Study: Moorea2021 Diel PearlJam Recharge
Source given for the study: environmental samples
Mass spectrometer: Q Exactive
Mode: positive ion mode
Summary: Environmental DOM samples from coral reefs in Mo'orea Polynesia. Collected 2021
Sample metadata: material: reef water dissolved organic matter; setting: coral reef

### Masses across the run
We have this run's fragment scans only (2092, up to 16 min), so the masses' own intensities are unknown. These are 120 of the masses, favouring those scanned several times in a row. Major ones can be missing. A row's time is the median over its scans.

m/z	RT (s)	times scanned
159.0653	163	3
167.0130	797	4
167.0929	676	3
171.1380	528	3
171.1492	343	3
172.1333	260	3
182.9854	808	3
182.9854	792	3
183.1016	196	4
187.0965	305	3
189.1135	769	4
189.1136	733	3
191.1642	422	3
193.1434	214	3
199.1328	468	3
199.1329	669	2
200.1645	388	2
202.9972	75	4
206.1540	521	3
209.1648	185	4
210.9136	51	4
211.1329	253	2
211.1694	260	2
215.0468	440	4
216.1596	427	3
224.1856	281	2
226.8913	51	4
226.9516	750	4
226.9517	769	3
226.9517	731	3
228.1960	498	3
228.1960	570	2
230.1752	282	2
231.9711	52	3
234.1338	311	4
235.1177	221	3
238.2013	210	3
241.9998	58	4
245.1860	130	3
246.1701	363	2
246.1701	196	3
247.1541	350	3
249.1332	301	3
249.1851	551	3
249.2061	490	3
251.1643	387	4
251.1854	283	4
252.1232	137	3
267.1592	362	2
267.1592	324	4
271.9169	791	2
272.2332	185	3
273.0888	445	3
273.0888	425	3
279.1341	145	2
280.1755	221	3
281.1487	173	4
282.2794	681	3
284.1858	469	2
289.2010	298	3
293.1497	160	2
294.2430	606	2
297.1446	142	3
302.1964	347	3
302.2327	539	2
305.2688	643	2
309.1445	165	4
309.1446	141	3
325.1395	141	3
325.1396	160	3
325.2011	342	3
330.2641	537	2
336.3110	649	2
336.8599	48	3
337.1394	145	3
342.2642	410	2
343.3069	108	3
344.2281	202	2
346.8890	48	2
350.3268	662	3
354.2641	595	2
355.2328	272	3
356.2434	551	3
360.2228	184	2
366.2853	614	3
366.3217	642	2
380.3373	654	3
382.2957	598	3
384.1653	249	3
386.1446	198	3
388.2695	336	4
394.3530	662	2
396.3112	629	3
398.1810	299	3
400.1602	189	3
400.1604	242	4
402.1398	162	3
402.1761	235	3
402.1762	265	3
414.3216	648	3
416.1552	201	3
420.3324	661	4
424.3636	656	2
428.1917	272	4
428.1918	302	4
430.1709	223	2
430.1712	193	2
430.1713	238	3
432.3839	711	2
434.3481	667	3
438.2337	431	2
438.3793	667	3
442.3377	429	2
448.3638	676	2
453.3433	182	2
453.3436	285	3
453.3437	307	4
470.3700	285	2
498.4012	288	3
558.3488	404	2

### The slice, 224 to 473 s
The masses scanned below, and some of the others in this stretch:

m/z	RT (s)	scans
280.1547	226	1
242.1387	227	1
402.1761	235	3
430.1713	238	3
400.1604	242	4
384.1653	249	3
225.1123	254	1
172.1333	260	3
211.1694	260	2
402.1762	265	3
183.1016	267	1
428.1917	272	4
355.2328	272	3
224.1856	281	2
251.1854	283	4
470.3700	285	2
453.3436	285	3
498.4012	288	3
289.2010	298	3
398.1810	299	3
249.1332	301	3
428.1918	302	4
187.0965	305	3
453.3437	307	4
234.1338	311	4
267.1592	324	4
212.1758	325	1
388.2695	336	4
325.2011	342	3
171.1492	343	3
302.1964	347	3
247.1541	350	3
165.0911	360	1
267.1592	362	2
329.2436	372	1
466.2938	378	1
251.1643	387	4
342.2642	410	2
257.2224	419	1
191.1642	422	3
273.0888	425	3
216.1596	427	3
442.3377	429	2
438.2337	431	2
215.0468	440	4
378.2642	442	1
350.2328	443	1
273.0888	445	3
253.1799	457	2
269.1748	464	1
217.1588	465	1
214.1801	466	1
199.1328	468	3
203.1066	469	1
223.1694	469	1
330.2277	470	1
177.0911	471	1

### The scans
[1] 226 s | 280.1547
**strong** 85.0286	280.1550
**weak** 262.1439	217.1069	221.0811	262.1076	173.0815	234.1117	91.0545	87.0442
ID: Ion formula C15H22NO4+; adduct and structure open. Estimated probability 1.00.
Peaks:
- m/z 85.0286 C4H5O2+ (loss of C11H17NO2)
- m/z 87.0442 C4H7O2+ (loss of C11H15NO2)
- m/z 91.0545 C7H7+ (loss of C8H15NO4)
- m/z 173.0815 C8H13O4+ (loss of C7H9N)
- m/z 221.0811 C12H13O4+ (loss of C3H9N)
- m/z 234.1117 C13H16NO3+ (loss of C2H6O)
- m/z 262.1439 C15H20NO3+ (loss of H2O)
- m/z 280.1550 C15H22NO4+ (precursor)

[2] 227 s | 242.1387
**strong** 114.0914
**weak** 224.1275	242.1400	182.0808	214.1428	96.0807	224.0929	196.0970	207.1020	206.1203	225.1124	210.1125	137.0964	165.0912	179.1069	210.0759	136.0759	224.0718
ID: Ion formula C12H20NO4+; adduct and structure open. Estimated probability 1.00.
Possible structures (probability):
- 6-(5-carboxypentylamino)-6-oxohexanoic acid, O=C(O)CCCCCNC(=O)CCCCC(=O)O as [M+H-H2O]+, p=0.17
- 6-(2,7-dioxoazepan-1-yl)hexanoic acid, O=C(O)CCCCCN1C(=O)CCCCC1=O as [M+H]+, p=0.05
- something else, p=0.78
Peaks:
- m/z 96.0807 C6H10N+ (loss of C6H10O4)
- m/z 114.0914 C6H12NO+ (loss of C6H8O3)
- m/z 136.0759 C8H10NO+ (loss of C4H10O3)
- m/z 137.0964 C9H13O+ (loss of C3H7NO3)
- m/z 165.0912 C10H13O2+ (loss of C2H7NO2)
- m/z 179.1069 C11H15O2+ (loss of CH5NO2)
- m/z 182.0808 C9H12NO3+ (loss of C3H8O)
- m/z 196.0970 C10H14NO3+ (loss of C2H6O)
- m/z 207.1020 C12H15O3+ (loss of H2O + NH3)
- m/z 210.1125 C11H16NO3+ (loss of CH4O)
- m/z 224.1275 C12H18NO3+ (loss of H2O)
- m/z 225.1124 C12H17O4+ (loss of NH3)
- m/z 242.1400 C12H20NO4+ (precursor)

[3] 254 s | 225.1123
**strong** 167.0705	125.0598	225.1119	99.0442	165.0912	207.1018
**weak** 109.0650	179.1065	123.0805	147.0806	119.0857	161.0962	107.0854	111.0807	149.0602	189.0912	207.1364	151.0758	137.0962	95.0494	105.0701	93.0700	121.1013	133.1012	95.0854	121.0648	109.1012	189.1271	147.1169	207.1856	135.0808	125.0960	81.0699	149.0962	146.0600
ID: Ion formula C12H17O4+; adduct and structure open. Estimated probability 1.00.
Peaks:
- m/z 81.0699 C6H9+ (loss of C6H8O4)
- m/z 93.0700 C7H9+ (loss of C5H8O4)
- m/z 95.0494 C6H7O+ (loss of C6H10O3)
- m/z 95.0854 C7H11+ (loss of C5H6O4)
- m/z 99.0442 C5H7O2+ (loss of C7H10O2)
- m/z 105.0701 C8H9+ (loss of C4H8O4)
- m/z 107.0854 C8H11+ (loss of C4H6O4)
- m/z 109.0650 C7H9O+ (loss of C5H8O3)
- m/z 109.1012 C8H13+ (loss of C4H4O4)
- m/z 111.0807 C7H11O+ (loss of C5H6O3)
- m/z 119.0857 C9H11+ (loss of C3H6O4)
- m/z 121.0648 C8H9O+ (loss of C4H8O3)
- m/z 121.1013 C9H13+ (loss of C3H4O4)
- m/z 123.0805 C8H11O+ (loss of C4H6O3)
- m/z 125.0598 C7H9O2+ (loss of C5H8O2)
- m/z 125.0960 C8H13O+ (loss of C4H4O3)
- m/z 133.1012 C10H13+ (loss of C2H4O4)
- m/z 135.0808 C9H11O+ (loss of C3H6O3)
- m/z 137.0962 C9H13O+ (loss of C3H4O3)
- m/z 147.0806 C10H11O+ (loss of C2H6O3)
- m/z 147.1169 C11H15+ (loss of CH2O4)
- m/z 149.0602 C9H9O2+ (loss of C3H8O2)
- m/z 149.0962 C10H13O+ (loss of C2H4O3)
- m/z 151.0758 C9H11O2+ (loss of C3H6O2)
- m/z 161.0962 C11H13O+ (loss of CH2O2 + H2O)
- m/z 165.0912 C10H13O2+ (loss of C2H4O2)
- m/z 167.0705 C9H11O3+ (loss of C3H6O)
- m/z 179.1065 C11H15O2+ (loss of CH2O2)
- m/z 189.0912 C12H13O2+ (loss of 2 H2O)
- m/z 207.1018 C12H15O3+ (loss of H2O)
- m/z 225.1119 C12H17O4+ (precursor)

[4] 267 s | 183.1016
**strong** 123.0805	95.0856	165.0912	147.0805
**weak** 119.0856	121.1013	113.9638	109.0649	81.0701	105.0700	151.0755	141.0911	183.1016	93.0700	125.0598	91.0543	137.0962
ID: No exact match. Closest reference: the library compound, COc1ccc(OC)c(CCN)c1 ([M+H]+ 182.1176), shifted by +0.9840 (+O -HN). (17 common, 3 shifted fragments) Ion C10H15O3+, neutral C10H14O3. The scaffold is a hypothesis.
Peaks:
- m/z 81.0701 C6H9+ (loss of C4H6O3)
- m/z 91.0543 C7H7+ (loss of C3H8O3)
- m/z 93.0700 C7H9+ (loss of C3H6O3)
- m/z 95.0856 C7H11+ (loss of C3H4O3)
- m/z 105.0700 C8H9+ (loss of C2H6O3)
- m/z 109.0649 C7H9O+ (loss of C3H6O2)
- m/z 119.0856 C9H11+ (loss of CH2O2 + H2O)
- m/z 121.1013 C9H13+ (loss of CH2O3)
- m/z 123.0805 C8H11O+ (loss of C2H4O2)
- m/z 125.0598 C7H9O2+ (loss of C3H6O)
- m/z 137.0962 C9H13O+ (loss of CH2O2)
- m/z 141.0911 C8H13O2+ (loss of C2H2O)
- m/z 147.0805 C10H11O+ (loss of 2 H2O)
- m/z 151.0755 C9H11O2+ (loss of CH4O)
- m/z 165.0912 C10H13O2+ (loss of H2O)
- m/z 183.1016 C10H15O3+ (precursor)

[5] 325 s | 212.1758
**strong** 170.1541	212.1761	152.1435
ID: Likely formula C11H21N3O ([M+H]+, ion C11H22N3O+). Estimated probability 0.81.
Peaks:
- m/z 152.1435 C10H18N+ (loss of CH4N2O)
- m/z 170.1541 C10H20NO+ (loss of CH2N2)
- m/z 212.1761 C11H22N3O+ (precursor)

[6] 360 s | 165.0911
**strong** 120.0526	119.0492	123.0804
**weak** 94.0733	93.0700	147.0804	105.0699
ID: Likely formula C10H12O2 ([M+H]+, ion C10H13O2+).

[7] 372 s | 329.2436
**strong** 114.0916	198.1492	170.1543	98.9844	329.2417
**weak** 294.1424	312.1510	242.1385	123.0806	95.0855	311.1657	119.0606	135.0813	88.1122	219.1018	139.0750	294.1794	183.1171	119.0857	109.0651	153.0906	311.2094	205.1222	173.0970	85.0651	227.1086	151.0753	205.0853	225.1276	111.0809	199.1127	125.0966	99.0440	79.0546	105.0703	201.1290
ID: Best ion formula, uncertain: C17H33N2O4+. Estimated probability 0.64.
Peaks:
- m/z 79.0546 C6H7+
- m/z 85.0651 C5H9O+
- m/z 88.1122 C5H14N+
- m/z 95.0855 C7H11+
- m/z 99.0440 C5H7O2+
- m/z 105.0703 C8H9+
- m/z 109.0651 C7H9O+
- m/z 111.0809 C7H11O+
- m/z 114.0916 C6H12NO+
- m/z 119.0606 C7H7N2+
- m/z 119.0857 C9H11+
- m/z 123.0806 C8H11O+
- m/z 125.0966 C8H13O+
- m/z 135.0813 C9H11O+
- m/z 139.0750 C8H11O2+ (loss of C9H22N2O2)
- m/z 151.0753 C9H11O2+
- m/z 153.0906 C9H13O2+ (loss of C8H20N2O2)
- m/z 170.1543 C10H20NO+ (loss of C7H13NO3)
- m/z 173.0970 C12H13O+
- m/z 183.1171 C14H15+
- m/z 198.1492 C11H20NO2+ (loss of C6H13NO2)
- m/z 242.1385 C12H20NO4+ (loss of C5H13N)
- m/z 329.2417 C17H33N2O4+ (precursor)

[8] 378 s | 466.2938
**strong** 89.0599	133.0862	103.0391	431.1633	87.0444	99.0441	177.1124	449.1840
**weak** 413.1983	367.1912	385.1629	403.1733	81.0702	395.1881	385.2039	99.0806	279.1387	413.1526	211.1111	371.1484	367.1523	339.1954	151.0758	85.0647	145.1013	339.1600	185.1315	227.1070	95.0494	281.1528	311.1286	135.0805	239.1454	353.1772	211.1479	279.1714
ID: Small ions: 151.0758 C9H11O2+, 145.1013 C11H13+, 135.0805 C9H11O+, 133.0862 C6H13O3+, 103.0391 C4H7O3+, 99.0806 C6H11O+, 99.0441 C5H7O2+, 95.0494 C6H7O+, 89.0599 C4H9O2+, 87.0444 C4H7O2+, 85.0647 C5H9O+, 81.0702 C6H9+. Often a marker: 133.0862 (polyethylene glycol unit), 89.0599 (polyethylene glycol unit); isomers are possible. Ranked ion formulas (unconfirmed): C22H45NO7P+, score 0.29. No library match.

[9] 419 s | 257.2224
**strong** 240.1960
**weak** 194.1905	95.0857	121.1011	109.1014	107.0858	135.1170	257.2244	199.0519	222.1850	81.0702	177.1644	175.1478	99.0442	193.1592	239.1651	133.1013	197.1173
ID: Likely formula C14H28N2O2 ([M+H]+, ion C14H29N2O2+). Estimated probability 0.77.
Possible structures (probability):
- tetradecanediamide, NC(=O)CCCCCCCCCCCCC(N)=O as [M+H]+, p=0.44
- 13-cyanotridecanoic acid, N#CCCCCCCCCCCCCC(=O)O as [M+NH4]+, p=0.07
- something else, p=0.49
Peaks:
- m/z 81.0702 C6H9+ (loss of C8H20N2O2)
- m/z 95.0857 C7H11+ (loss of C7H18N2O2)
- m/z 99.0442 C5H7O2+ (loss of C9H22N2)
- m/z 107.0858 C8H11+
- m/z 109.1014 C8H13+ (loss of C6H16N2O2)
- m/z 121.1011 C9H13+
- m/z 133.1013 C10H13+
- m/z 135.1170 C10H15+
- m/z 175.1478 C13H19+
- m/z 177.1644 C13H21+
- m/z 193.1592 C13H21O+
- m/z 194.1905 C13H24N+ (loss of CH5NO2)
- m/z 222.1850 C14H24NO+ (loss of H2O + NH3)
- m/z 240.1960 C14H26NO2+ (loss of NH3)
- m/z 257.2244 C14H29N2O2+ (precursor)

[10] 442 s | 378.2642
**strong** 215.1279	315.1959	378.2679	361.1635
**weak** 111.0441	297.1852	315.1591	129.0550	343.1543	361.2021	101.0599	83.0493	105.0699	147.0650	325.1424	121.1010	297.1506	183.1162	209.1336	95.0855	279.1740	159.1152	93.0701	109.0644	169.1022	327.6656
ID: Best ion formula, uncertain: C22H36NO4+. Estimated probability 0.90.
Peaks:
- m/z 83.0493 C5H7O+
- m/z 93.0701 C7H9+
- m/z 95.0855 C7H11+
- m/z 101.0599 C5H9O2+
- m/z 105.0699 C8H9+
- m/z 109.0644 C7H9O+
- m/z 111.0441 C6H7O2+
- m/z 121.1010 C9H13+
- m/z 129.0550 C6H9O3+
- m/z 147.0650 C6H11O4+
- m/z 169.1022 C13H13+
- m/z 183.1162 C14H15+
- m/z 215.1279 C11H19O4+ (loss of C11H17N)
- m/z 279.1740 C20H23O+
- m/z 297.1852 C20H25O2+
- m/z 315.1959 C20H27O3+
- m/z 378.2679 C22H36NO4+ (precursor)

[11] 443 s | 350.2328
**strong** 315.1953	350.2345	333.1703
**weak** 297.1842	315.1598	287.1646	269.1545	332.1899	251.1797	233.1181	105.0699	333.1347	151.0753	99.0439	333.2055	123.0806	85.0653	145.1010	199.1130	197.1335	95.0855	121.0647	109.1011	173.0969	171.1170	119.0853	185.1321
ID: Likely formula C20H28O4 ([M+NH4]+, ion C20H32NO4+). Estimated probability 0.98.
Peaks:
- m/z 85.0653 C5H9O+
- m/z 95.0855 C7H11+
- m/z 99.0439 C5H7O2+
- m/z 105.0699 C8H9+
- m/z 109.1011 C8H13+
- m/z 119.0853 C9H11+
- m/z 121.0647 C8H9O+
- m/z 123.0806 C8H11O+
- m/z 145.1010 C11H13+
- m/z 151.0753 C9H11O2+ (loss of C11H21NO2)
- m/z 171.1170 C13H15+ (loss of C7H17NO4)
- m/z 173.0969 C12H13O+ (loss of C8H19NO3)
- m/z 185.1321 C14H17+ (loss of C6H15NO4)
- m/z 233.1181 C14H17O3+ (loss of C6H15NO)
- m/z 251.1797 C19H23+
- m/z 269.1545 C18H21O2+
- m/z 287.1646 C18H23O3+
- m/z 315.1953 C20H27O3+ (loss of H2O + NH3)
- m/z 333.2055 C20H29O4+ (loss of NH3)
- m/z 350.2345 C20H32NO4+ (precursor)

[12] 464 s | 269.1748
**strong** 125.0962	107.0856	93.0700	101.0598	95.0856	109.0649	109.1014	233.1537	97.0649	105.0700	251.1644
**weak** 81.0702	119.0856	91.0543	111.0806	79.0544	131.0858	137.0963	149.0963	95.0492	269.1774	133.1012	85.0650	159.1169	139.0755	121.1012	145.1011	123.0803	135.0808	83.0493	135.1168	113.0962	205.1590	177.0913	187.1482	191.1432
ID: Likely formula C15H24O4 ([M+H]+, ion C15H25O4+). Estimated probability 0.83.
Peaks:
- m/z 79.0544 C6H7+ (loss of C9H18O4)
- m/z 81.0702 C6H9+ (loss of C9H16O4)
- m/z 83.0493 C5H7O+ (loss of C10H18O3)
- m/z 85.0650 C5H9O+ (loss of C10H16O3)
- m/z 91.0543 C7H7+ (loss of C8H18O4)
- m/z 93.0700 C7H9+ (loss of C8H16O4)
- m/z 95.0492 C6H7O+ (loss of C9H18O3)
- m/z 95.0856 C7H11+ (loss of C8H14O4)
- m/z 97.0649 C6H9O+ (loss of C9H16O3)
- m/z 101.0598 C5H9O2+ (loss of C10H16O2)
- m/z 105.0700 C8H9+ (loss of C7H16O4)
- m/z 107.0856 C8H11+ (loss of C7H14O4)
- m/z 109.0649 C7H9O+ (loss of C8H16O3)
- m/z 109.1014 C8H13+ (loss of C7H12O4)
- m/z 111.0806 C7H11O+ (loss of C8H14O3)
- m/z 113.0962 C7H13O+ (loss of C8H12O3)
- m/z 119.0856 C9H11+ (loss of C6H14O4)
- m/z 121.1012 C9H13+ (loss of C6H12O4)
- m/z 123.0803 C8H11O+ (loss of C7H14O3)
- m/z 125.0962 C8H13O+ (loss of C7H12O3)
- m/z 131.0858 C10H11+
- m/z 133.1012 C10H13+ (loss of C5H12O4)
- m/z 135.0808 C9H11O+ (loss of C6H14O3)
- m/z 135.1168 C10H15+ (loss of C5H10O4)
- m/z 137.0963 C9H13O+ (loss of C6H12O3)
- m/z 139.0755 C8H11O2+ (loss of C7H14O2)
- m/z 145.1011 C11H13+
- m/z 149.0963 C10H13O+ (loss of C5H12O3)
- m/z 159.1169 C12H15+
- m/z 187.1482 C14H19+
- m/z 191.1432 C13H19O+ (loss of C2H6O3)
- m/z 205.1590 C14H21O+ (loss of CH2O2 + H2O)
- m/z 233.1537 C15H21O2+ (loss of 2 H2O)
- m/z 251.1644 C15H23O3+ (loss of H2O)
- m/z 269.1774 C15H25O4+ (precursor)

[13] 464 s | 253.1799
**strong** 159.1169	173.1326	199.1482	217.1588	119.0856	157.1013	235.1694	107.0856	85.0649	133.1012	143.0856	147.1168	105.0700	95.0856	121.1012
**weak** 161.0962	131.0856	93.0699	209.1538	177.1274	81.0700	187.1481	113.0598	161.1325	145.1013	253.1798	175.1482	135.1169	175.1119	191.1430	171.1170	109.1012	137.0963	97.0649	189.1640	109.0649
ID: Ion formula C15H25O3+; adduct and structure open. Estimated probability 1.00.
Peaks:
- m/z 81.0700 C6H9+ (loss of C9H16O3)
- m/z 85.0649 C5H9O+ (loss of C10H16O2)
- m/z 93.0699 C7H9+ (loss of C8H16O3)
- m/z 95.0856 C7H11+ (loss of C8H14O3)
- m/z 97.0649 C6H9O+ (loss of C9H16O2)
- m/z 105.0700 C8H9+ (loss of C7H16O3)
- m/z 107.0856 C8H11+ (loss of C7H14O3)
- m/z 109.0649 C7H9O+ (loss of C8H16O2)
- m/z 109.1012 C8H13+ (loss of C7H12O3)
- m/z 113.0598 C6H9O2+ (loss of C9H16O)
- m/z 119.0856 C9H11+ (loss of C6H14O3)
- m/z 121.1012 C9H13+ (loss of C6H12O3)
- m/z 131.0856 C10H11+
- m/z 133.1012 C10H13+ (loss of C5H12O3)
- m/z 135.1169 C10H15+ (loss of C5H10O3)
- m/z 137.0963 C9H13O+ (loss of C6H12O2)
- m/z 147.1168 C11H15+ (loss of C4H10O3)
- m/z 157.1013 C12H13+
- m/z 159.1169 C12H15+
- m/z 161.1325 C12H17+ (loss of C3H8O3)
- m/z 171.1170 C13H15+
- m/z 173.1326 C13H17+
- m/z 175.1119 C12H15O+
- m/z 175.1482 C13H19+ (loss of C2H6O3)
- m/z 177.1274 C12H17O+ (loss of C3H8O2)
- m/z 187.1481 C14H19+
- m/z 189.1640 C14H21+ (loss of CH2O2 + H2O)
- m/z 191.1430 C13H19O+ (loss of C2H6O2)
- m/z 199.1482 C15H19+ (loss of 3 H2O)
- m/z 209.1538 C13H21O2+ (loss of C2H4O)
- m/z 217.1588 C15H21O+ (loss of 2 H2O)
- m/z 235.1694 C15H23O2+ (loss of H2O)
- m/z 253.1798 C15H25O3+ (precursor)

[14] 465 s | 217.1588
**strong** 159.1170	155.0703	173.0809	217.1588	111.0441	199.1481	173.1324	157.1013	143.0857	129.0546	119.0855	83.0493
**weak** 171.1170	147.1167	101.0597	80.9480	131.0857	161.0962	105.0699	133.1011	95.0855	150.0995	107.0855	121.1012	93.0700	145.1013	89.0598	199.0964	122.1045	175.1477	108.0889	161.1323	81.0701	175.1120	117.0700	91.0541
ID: Ion formula C15H21O+; adduct and structure open. Estimated probability 0.99.
Peaks:
- m/z 81.0701 C6H9+ (loss of C9H12O)
- m/z 83.0493 C5H7O+ (loss of C10H14)
- m/z 91.0541 C7H7+ (loss of C8H14O)
- m/z 93.0700 C7H9+ (loss of C8H12O)
- m/z 95.0855 C7H11+ (loss of C8H10O)
- m/z 105.0699 C8H9+ (loss of C7H12O)
- m/z 107.0855 C8H11+ (loss of C7H10O)
- m/z 117.0700 C9H9+ (loss of C6H12O)
- m/z 119.0855 C9H11+ (loss of C6H10O)
- m/z 121.1012 C9H13+ (loss of C6H8O)
- m/z 131.0857 C10H11+ (loss of C5H10O)
- m/z 133.1011 C10H13+ (loss of C5H8O)
- m/z 143.0857 C11H11+ (loss of C4H10O)
- m/z 145.1013 C11H13+ (loss of C4H8O)
- m/z 147.1167 C11H15+ (loss of C4H6O)
- m/z 157.1013 C12H13+ (loss of C3H8O)
- m/z 159.1170 C12H15+ (loss of C3H6O)
- m/z 161.0962 C11H13O+ (loss of C4H8)
- m/z 161.1323 C12H17+ (loss of C3H4O)
- m/z 171.1170 C13H15+ (loss of C2H6O)
- m/z 173.1324 C13H17+ (loss of C2H4O)
- m/z 175.1120 C12H15O+ (loss of C3H6)
- m/z 175.1477 C13H19+ (loss of C2H2O)
- m/z 199.1481 C15H19+ (loss of H2O)
- m/z 217.1588 C15H21O+ (precursor)

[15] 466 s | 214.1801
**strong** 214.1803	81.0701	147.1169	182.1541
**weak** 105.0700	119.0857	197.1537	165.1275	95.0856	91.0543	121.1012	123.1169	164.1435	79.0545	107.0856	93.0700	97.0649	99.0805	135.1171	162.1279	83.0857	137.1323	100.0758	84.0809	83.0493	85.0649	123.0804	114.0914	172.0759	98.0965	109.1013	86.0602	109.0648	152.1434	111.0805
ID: Ion formula C12H24NO2+; adduct and structure open. Estimated probability 1.00.
Peaks:
- m/z 79.0545 C6H7+
- m/z 81.0701 C6H9+ (loss of C6H15NO2)
- m/z 83.0493 C5H7O+ (loss of C7H17NO)
- m/z 83.0857 C6H11+ (loss of C6H13NO2)
- m/z 84.0809 C5H10N+ (loss of C7H14O2)
- m/z 85.0649 C5H9O+ (loss of C7H15NO)
- m/z 86.0602 C4H8NO+ (loss of C8H16O)
- m/z 91.0543 C7H7+
- m/z 93.0700 C7H9+
- m/z 95.0856 C7H11+ (loss of C5H13NO2)
- m/z 97.0649 C6H9O+ (loss of C6H15NO)
- m/z 98.0965 C6H12N+ (loss of C6H12O2)
- m/z 99.0805 C6H11O+ (loss of C6H13NO)
- m/z 100.0758 C5H10NO+ (loss of C7H14O)
- m/z 105.0700 C8H9+
- m/z 107.0856 C8H11+
- m/z 109.0648 C7H9O+
- m/z 109.1013 C8H13+ (loss of C4H11NO2)
- m/z 111.0805 C7H11O+ (loss of C5H13NO)
- m/z 114.0914 C6H12NO+ (loss of C6H12O)
- m/z 119.0857 C9H11+
- m/z 121.1012 C9H13+
- m/z 123.1169 C9H15+ (loss of C3H9NO2)
- m/z 135.1171 C10H15+
- m/z 137.1323 C10H17+ (loss of C2H7NO2)
- m/z 147.1169 C11H15+
- m/z 152.1434 C10H18N+ (loss of C2H6O2)
- m/z 162.1279 C11H16N+
- m/z 164.1435 C11H18N+
- m/z 165.1275 C11H17O+
- m/z 182.1541 C11H20NO+ (loss of CH4O)
- m/z 197.1537 C12H21O2+ (loss of NH3)
- m/z 214.1803 C12H24NO2+ (precursor)

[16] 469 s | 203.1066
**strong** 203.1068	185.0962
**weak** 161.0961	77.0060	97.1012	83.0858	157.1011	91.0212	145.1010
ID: Ion formula C13H15O2+; adduct and structure open. Estimated probability 1.00.
Peaks:
- m/z 83.0858 C6H11+ (loss of C7H4O2)
- m/z 145.1010 C11H13+ (loss of C2H2O2)
- m/z 157.1011 C12H13+ (loss of CH2O2)
- m/z 161.0961 C11H13O+ (loss of C2H2O)
- m/z 185.0962 C13H13O+ (loss of H2O)
- m/z 203.1068 C13H15O2+ (precursor)

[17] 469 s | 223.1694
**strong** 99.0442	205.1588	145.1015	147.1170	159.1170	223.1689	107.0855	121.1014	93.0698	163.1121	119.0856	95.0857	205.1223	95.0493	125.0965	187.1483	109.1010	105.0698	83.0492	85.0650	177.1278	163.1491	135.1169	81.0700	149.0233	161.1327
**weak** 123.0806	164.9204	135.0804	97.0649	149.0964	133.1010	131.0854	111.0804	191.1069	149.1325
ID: Likely formula C14H22O2 ([M+H]+, ion C14H23O2+). Estimated probability 0.80.
Peaks:
- m/z 81.0700 C6H9+ (loss of C8H14O2)
- m/z 83.0492 C5H7O+ (loss of C9H16O)
- m/z 85.0650 C5H9O+ (loss of C9H14O)
- m/z 93.0698 C7H9+ (loss of C7H14O2)
- m/z 95.0493 C6H7O+ (loss of C8H16O)
- m/z 95.0857 C7H11+ (loss of C7H12O2)
- m/z 97.0649 C6H9O+ (loss of C8H14O)
- m/z 99.0442 C5H7O2+ (loss of C9H16)
- m/z 105.0698 C8H9+ (loss of C6H14O2)
- m/z 107.0855 C8H11+ (loss of C6H12O2)
- m/z 109.1010 C8H13+ (loss of C6H10O2)
- m/z 111.0804 C7H11O+ (loss of C7H12O)
- m/z 119.0856 C9H11+ (loss of C5H12O2)
- m/z 121.1014 C9H13+ (loss of C5H10O2)
- m/z 123.0806 C8H11O+ (loss of C6H12O)
- m/z 125.0965 C8H13O+ (loss of C6H10O)
- m/z 133.1010 C10H13+ (loss of C4H10O2)
- m/z 135.0804 C9H11O+ (loss of C5H12O)
- m/z 135.1169 C10H15+ (loss of C4H8O2)
- m/z 145.1015 C11H13+
- m/z 147.1170 C11H15+ (loss of C3H8O2)
- m/z 149.0964 C10H13O+ (loss of C4H10O)
- m/z 149.1325 C11H17+ (loss of C3H6O2)
- m/z 159.1170 C12H15+
- m/z 161.1327 C12H17+ (loss of C2H6O2)
- m/z 163.1121 C11H15O+ (loss of C3H8O)
- m/z 163.1491 C12H19+ (loss of C2H4O2)
- m/z 177.1278 C12H17O+ (loss of C2H6O)
- m/z 187.1483 C14H19+ (loss of 2 H2O)
- m/z 205.1588 C14H21O+ (loss of H2O)
- m/z 223.1689 C14H23O2+ (precursor)

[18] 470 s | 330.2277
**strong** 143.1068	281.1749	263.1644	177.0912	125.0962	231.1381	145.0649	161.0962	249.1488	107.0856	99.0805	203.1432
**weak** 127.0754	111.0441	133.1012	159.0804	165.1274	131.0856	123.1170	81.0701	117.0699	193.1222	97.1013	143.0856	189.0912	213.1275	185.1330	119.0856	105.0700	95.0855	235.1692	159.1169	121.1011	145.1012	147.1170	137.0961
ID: Ion formula C17H32NO5+; adduct and structure open. Estimated probability 1.00.
Peaks:
- m/z 81.0701 C6H9+
- m/z 95.0855 C7H11+
- m/z 97.1013 C7H13+
- m/z 99.0805 C6H11O+
- m/z 105.0700 C8H9+
- m/z 107.0856 C8H11+
- m/z 111.0441 C6H7O2+
- m/z 117.0699 C9H9+
- m/z 119.0856 C9H11+
- m/z 121.1011 C9H13+
- m/z 123.1170 C9H15+
- m/z 125.0962 C8H13O+
- m/z 127.0754 C7H11O2+
- m/z 131.0856 C10H11+
- m/z 133.1012 C10H13+
- m/z 137.0961 C9H13O+ (loss of C8H19NO4)
- m/z 143.0856 C11H11+
- m/z 143.1068 C8H15O2+ (loss of C9H17NO3)
- m/z 145.0649 C10H9O+
- m/z 145.1012 C11H13+
- m/z 147.1170 C11H15+
- m/z 159.0804 C11H11O+
- m/z 159.1169 C12H15+
- m/z 161.0962 C11H13O+
- m/z 165.1274 C11H17O+ (loss of C6H15NO4)
- m/z 177.0912 C11H13O2+
- m/z 185.1330 C14H17+
- m/z 203.1432 C14H19O+
- m/z 213.1275 C15H17O+
- m/z 231.1381 C15H19O2+
- m/z 235.1692 C15H23O2+
- m/z 249.1488 C15H21O3+
- m/z 263.1644 C16H23O3+
- m/z 281.1749 C16H25O4+

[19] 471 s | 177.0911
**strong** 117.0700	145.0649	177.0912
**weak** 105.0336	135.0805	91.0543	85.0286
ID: Ion formula C11H13O2+; adduct and structure open. Estimated probability 1.00.
Peaks:
- m/z 85.0286 C4H5O2+ (loss of C7H8)
- m/z 91.0543 C7H7+ (loss of C4H6O2)
- m/z 105.0336 C7H5O+ (loss of C4H8O)
- m/z 117.0700 C9H9+ (loss of C2H4O2)
- m/z 135.0805 C9H11O+ (loss of C2H2O)
- m/z 145.0649 C10H9O+ (loss of CH4O)
- m/z 177.0912 C11H13O2+ (precursor)

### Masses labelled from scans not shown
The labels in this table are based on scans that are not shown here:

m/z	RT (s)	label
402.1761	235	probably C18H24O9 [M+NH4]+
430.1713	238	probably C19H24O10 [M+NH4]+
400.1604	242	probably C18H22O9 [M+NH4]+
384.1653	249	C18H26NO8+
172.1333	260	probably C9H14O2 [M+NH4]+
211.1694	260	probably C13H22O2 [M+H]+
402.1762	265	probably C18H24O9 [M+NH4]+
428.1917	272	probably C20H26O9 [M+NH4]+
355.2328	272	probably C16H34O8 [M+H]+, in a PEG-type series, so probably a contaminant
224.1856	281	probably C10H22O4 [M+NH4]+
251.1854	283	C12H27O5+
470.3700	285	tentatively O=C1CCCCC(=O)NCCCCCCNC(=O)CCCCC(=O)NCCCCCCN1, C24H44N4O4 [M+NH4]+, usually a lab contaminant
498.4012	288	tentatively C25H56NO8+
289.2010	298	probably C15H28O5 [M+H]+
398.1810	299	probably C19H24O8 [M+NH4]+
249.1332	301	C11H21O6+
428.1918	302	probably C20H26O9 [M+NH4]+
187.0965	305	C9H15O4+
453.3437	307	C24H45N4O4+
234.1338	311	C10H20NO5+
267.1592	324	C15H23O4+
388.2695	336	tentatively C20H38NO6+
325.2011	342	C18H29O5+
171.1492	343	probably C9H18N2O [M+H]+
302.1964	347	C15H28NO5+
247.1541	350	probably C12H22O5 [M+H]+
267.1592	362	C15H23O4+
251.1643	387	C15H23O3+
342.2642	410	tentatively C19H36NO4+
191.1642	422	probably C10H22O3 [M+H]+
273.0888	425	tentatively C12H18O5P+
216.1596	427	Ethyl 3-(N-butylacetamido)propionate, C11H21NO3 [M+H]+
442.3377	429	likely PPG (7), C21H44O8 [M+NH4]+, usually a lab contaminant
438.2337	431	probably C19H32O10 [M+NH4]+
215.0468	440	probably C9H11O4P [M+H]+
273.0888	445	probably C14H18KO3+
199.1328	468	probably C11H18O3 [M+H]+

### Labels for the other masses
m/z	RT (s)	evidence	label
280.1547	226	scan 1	C15H22NO4+
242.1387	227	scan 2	C12H20NO4+
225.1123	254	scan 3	C12H17O4+
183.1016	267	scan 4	probably C10H14O3 [M+H]+
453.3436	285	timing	probably [M+H]+ of the molecule that gives 470.3700 (tentatively O=C1CCCCC(=O)NCCCCCCNC(=O)CCCCC(=O)NCCCCCCN1), usually a lab contaminant
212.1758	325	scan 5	probably C11H21N3O [M+H]+
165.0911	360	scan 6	probably C10H12O2 [M+H]+
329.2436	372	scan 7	tentatively C17H33N2O4+
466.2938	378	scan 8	unknown
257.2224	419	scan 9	probably C14H28N2O2 [M+H]+
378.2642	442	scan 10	tentatively C22H36NO4+
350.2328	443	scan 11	probably C20H28O4 [M+NH4]+
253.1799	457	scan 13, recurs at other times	C15H25O3+ (perhaps background, or a peak's tail)
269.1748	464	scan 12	probably C15H24O4 [M+H]+
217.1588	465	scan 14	C15H21O+
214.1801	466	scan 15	C12H24NO2+
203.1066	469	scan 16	C13H15O2+
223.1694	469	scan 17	probably C14H22O2 [M+H]+
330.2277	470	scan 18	C17H32NO5+
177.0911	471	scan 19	C11H13O2+

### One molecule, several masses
- At 285 s, 2 masses probably come from one molecule, tentatively O=C1CCCCC(=O)NCCCCCCNC(=O)CCCCC(=O)NCCCCCCN1 (C24H44N4O4), usually a lab contaminant: 470.3700 [M+NH4]+ and 453.3436 [M+H]+.